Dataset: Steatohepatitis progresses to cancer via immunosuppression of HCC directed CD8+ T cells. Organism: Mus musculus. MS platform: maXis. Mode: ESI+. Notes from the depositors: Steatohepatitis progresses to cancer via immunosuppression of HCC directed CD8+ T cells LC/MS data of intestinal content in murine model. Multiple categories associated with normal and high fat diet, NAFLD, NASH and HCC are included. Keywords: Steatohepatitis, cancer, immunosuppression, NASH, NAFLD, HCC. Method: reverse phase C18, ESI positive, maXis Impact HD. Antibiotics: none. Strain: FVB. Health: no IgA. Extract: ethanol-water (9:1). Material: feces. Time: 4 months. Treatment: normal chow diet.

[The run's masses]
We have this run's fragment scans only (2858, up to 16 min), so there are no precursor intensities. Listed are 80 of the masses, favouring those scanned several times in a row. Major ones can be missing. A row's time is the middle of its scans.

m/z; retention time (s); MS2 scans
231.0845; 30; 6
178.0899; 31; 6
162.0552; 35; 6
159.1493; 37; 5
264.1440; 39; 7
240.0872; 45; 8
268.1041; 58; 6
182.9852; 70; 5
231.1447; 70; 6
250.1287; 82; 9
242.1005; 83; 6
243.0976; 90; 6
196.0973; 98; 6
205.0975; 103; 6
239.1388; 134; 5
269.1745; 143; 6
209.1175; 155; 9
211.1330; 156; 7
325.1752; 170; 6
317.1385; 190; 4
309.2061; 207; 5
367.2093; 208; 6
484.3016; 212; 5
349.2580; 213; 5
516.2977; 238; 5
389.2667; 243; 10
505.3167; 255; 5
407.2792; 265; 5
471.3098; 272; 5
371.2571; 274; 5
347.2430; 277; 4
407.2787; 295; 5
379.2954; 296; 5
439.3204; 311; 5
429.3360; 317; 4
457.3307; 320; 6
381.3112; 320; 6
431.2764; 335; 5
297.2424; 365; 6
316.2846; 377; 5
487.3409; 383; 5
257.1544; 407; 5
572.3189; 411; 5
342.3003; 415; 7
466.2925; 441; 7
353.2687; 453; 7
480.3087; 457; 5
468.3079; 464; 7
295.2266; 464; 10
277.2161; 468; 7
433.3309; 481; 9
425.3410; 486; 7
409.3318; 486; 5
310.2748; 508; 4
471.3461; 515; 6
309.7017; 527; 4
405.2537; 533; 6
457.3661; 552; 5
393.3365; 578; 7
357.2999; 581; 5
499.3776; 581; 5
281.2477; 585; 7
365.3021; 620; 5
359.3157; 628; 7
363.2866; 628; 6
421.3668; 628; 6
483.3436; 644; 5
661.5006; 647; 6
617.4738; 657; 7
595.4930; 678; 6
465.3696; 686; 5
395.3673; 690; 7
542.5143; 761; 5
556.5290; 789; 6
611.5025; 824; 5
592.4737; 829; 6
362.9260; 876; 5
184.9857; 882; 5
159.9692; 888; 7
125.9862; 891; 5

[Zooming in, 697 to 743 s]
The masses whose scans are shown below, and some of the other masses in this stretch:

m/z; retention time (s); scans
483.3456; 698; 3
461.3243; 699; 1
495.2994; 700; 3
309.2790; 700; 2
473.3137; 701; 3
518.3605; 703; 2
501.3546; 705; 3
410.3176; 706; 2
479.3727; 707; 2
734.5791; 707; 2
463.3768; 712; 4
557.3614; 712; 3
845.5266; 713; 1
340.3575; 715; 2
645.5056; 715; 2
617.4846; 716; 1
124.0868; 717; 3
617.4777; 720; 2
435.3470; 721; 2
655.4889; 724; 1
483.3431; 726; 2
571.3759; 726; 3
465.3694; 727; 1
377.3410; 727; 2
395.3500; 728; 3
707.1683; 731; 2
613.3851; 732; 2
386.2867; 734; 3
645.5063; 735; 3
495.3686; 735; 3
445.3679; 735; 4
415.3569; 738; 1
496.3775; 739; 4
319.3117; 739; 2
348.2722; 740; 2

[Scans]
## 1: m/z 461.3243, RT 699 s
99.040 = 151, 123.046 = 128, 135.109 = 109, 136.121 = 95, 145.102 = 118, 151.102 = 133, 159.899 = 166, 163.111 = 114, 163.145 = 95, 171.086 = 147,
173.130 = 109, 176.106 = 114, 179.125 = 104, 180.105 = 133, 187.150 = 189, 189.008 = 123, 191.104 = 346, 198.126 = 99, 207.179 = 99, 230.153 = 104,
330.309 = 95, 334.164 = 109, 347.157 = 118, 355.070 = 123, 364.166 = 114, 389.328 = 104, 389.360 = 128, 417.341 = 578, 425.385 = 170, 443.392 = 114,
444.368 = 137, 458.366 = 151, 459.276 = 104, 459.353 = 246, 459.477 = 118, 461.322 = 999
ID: Low-mass fragments fit 145.102 C11H13+.

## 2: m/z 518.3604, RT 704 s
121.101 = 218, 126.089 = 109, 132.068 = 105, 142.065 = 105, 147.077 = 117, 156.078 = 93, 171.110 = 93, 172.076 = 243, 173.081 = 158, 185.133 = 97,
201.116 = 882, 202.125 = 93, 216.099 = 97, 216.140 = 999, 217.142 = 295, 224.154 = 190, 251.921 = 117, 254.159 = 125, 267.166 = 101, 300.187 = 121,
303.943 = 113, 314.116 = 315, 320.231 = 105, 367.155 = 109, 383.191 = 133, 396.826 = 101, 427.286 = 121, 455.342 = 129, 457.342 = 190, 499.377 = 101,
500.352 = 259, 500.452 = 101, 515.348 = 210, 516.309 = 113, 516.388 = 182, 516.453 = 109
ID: Low-mass fragments fit 142.065 C10H8N+, 121.101 C9H13+.

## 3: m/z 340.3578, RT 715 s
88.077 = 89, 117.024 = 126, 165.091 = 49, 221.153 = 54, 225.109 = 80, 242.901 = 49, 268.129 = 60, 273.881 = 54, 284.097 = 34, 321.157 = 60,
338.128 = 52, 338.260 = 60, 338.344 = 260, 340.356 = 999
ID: Ion formula probably C22H46NO+. A better scan would help confirm this.

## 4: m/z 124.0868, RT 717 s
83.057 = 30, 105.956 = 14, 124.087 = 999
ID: The ion is C6H10N3+. A better scan would help confirm this.

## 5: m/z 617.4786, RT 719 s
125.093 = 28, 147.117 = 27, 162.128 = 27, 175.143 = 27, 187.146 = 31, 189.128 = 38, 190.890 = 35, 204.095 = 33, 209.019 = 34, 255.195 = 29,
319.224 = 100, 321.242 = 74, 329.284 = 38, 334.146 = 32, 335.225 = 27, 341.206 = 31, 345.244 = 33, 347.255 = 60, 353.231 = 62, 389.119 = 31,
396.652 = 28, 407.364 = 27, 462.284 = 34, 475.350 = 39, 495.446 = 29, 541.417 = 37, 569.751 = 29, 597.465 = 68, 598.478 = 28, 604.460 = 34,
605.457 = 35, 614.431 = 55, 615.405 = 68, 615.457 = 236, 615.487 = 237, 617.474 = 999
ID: Low-mass fragments fit 162.128 C11H16N+, 147.117 C11H15+.

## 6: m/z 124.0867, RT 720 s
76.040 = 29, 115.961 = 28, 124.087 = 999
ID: Ion formula probably C6H10N3+. A better scan would help confirm this.

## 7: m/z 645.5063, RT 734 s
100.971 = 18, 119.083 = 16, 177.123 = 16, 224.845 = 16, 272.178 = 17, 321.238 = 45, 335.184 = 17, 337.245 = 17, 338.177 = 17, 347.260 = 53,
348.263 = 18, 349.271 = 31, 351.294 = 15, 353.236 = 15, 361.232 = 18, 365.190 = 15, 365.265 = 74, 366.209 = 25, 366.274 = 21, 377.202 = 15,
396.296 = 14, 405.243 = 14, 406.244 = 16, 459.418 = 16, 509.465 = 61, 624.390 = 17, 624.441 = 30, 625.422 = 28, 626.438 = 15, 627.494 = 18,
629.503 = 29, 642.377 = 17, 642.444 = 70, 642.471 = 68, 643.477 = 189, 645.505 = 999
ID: Ion formula probably C40H69O6+. A better scan would help confirm this.

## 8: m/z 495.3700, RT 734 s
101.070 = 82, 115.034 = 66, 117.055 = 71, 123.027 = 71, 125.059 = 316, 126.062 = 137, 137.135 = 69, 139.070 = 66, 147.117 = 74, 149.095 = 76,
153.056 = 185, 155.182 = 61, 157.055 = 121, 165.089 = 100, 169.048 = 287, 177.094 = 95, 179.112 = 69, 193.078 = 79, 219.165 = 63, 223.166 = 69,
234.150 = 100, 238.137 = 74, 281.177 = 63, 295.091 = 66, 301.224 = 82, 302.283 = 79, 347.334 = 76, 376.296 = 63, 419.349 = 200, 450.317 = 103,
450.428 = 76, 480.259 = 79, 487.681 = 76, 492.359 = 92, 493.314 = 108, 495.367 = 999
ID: Low-mass fragments fit 147.117 C11H15+, 117.055 C5H9O3+.

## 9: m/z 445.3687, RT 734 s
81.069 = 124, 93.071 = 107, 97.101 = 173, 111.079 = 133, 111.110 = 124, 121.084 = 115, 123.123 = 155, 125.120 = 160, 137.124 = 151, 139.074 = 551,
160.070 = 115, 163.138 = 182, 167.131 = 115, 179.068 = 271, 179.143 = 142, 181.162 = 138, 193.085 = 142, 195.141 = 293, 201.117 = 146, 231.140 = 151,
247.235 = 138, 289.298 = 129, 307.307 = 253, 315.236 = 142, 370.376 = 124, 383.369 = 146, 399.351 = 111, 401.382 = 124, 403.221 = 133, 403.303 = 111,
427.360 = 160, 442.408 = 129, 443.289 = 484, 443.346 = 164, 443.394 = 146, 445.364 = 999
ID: Low-mass fragments fit 97.101 C7H13+, 93.071 C7H9+, 81.069 C6H9+.

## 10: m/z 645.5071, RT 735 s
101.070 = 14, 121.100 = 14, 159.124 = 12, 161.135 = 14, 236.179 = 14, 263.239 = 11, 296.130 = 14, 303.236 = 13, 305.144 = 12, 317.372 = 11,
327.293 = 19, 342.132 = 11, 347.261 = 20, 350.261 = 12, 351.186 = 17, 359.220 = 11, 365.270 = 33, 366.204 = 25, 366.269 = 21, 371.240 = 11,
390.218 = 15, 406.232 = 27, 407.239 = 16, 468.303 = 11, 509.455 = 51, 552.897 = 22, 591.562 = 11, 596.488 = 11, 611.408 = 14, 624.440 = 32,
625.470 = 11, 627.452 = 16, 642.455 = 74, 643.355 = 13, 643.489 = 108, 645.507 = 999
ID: Ion formula probably C40H69O6+. A better scan would help confirm this.

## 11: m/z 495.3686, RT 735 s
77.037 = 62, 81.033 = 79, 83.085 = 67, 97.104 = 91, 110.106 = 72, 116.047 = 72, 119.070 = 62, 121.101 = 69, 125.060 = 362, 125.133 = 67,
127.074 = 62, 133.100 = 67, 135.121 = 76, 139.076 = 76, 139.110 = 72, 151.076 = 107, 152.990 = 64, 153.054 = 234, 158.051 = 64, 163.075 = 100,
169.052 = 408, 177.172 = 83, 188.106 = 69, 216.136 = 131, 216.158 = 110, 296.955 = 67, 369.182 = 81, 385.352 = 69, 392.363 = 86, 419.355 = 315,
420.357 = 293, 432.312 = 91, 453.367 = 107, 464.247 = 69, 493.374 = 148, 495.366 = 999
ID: Formula candidates: C30H47N4O2+, score 0.13. Low-mass fragments fit 125.133 C9H17+, 125.060 C7H9O2+, 121.101 C9H13+, 119.070 C5H11O3+, 83.085 C6H11+.

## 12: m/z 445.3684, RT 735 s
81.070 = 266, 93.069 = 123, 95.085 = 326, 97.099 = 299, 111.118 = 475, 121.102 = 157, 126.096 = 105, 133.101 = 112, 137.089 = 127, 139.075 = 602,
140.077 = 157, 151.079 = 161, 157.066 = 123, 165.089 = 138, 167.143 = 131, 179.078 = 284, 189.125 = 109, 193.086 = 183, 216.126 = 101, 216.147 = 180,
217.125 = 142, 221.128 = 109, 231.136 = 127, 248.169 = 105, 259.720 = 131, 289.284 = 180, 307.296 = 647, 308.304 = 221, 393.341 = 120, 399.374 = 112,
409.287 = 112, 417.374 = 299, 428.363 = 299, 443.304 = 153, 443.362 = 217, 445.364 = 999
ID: Neutral losses: CO to 417.374. Low-mass fragments fit 167.143 C11H19O+, 133.101 C10H13+, 93.069 C7H9+, 81.070 C6H9+.

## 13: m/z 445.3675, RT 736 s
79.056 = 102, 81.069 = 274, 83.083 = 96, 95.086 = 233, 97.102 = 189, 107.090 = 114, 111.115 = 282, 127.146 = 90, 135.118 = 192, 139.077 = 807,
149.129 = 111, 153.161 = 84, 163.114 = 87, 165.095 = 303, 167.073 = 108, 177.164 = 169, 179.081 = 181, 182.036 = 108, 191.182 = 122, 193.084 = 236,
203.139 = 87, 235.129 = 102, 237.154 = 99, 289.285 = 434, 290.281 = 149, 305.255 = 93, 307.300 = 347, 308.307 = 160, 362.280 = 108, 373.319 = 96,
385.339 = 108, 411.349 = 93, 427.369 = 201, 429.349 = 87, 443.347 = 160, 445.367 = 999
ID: Ion formula probably C29H49O3+.

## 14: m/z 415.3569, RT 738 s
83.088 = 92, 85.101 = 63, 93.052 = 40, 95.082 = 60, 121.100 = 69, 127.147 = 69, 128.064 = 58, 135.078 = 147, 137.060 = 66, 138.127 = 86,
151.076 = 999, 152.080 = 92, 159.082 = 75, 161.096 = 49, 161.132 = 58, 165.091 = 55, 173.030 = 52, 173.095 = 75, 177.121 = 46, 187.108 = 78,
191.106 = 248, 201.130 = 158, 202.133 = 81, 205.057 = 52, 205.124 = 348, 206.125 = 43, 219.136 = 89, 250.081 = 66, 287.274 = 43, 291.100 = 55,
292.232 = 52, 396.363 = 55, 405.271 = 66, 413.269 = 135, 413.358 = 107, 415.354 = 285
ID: The ion is C28H47O2+. Likely class: Prenol lipids.
Possible structures for C28H46O2 [M+H]+ (probability): CC(C)=CCCC(C)CCCC(C)CCCC1(C)CCc2cc(O)c(C)c(C)c2O1 (10%) | CC(=CCCC(C)CCCC1(C)CCc2cc(O)c(C)c(C)c2O1)CCCC(C)C (8%) | CC(=CCCC1(C)CCc2cc(O)c(C)c(C)c2O1)CCCC(C)CCCC(C)C (8%) | dehydro-gamma-tocopherol, Cc1c(O)cc2c(c1C)OC(C)(CCCC(C)CCCC(C)CCCC(C)C)C=C2 (7%) | CC(=CCCC(C)CCCC1(C)CCc2c(C)c(O)cc(C)c2O1)CCCC(C)C (6%) | not listed (61%)
Assigned peaks: 85.101 C6H13+ | 127.147 C9H19+ | 137.060 C8H9O2+ | 151.076 C9H11O2+ | 161.096 C11H13O+ | 161.132 C12H17+ | 165.091 C10H13O2+ | 191.106 C12H15O2+ | 287.274 C21H35+ | 415.354 precursor

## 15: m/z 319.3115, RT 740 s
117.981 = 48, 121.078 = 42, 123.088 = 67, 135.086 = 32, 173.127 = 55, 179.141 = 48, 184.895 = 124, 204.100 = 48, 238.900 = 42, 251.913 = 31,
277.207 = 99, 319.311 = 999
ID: Ion formula probably C21H39N2+. A better scan would help confirm this.

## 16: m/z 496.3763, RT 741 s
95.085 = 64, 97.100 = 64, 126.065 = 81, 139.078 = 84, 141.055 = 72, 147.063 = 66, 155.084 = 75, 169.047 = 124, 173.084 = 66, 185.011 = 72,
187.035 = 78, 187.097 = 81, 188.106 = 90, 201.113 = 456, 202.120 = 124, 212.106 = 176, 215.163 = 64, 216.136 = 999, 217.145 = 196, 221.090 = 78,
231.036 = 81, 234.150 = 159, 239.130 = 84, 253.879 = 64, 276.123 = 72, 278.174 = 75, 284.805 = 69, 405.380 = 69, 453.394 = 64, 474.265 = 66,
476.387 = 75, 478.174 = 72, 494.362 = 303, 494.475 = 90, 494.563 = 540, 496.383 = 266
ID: Ion formula probably C32H50NO3+. A better scan would help confirm this.

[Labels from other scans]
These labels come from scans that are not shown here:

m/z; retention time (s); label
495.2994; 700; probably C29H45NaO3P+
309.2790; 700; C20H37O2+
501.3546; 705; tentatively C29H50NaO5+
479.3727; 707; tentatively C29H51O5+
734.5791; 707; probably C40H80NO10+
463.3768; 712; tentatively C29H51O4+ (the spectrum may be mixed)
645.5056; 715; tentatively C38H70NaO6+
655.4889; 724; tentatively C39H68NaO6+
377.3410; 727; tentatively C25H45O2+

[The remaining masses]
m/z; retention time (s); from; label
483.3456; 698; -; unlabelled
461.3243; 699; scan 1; unlabelled
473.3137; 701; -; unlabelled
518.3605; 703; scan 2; unlabelled
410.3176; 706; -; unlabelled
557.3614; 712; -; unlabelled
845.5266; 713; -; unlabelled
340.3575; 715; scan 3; tentatively C22H46NO+
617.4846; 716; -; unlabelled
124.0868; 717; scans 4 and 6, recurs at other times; probably C6H10N3+ (perhaps background, or a peak's tail)
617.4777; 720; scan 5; unlabelled
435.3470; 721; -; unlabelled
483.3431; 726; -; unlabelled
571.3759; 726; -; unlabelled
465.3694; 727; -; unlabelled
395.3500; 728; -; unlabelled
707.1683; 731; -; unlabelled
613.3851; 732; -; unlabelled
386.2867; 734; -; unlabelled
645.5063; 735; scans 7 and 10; tentatively C40H69O6+
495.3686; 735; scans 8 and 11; unlabelled
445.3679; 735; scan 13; tentatively C29H49O3+
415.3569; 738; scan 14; C28H47O2+
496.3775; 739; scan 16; tentatively C32H50NO3+
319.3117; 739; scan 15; tentatively C21H39N2+
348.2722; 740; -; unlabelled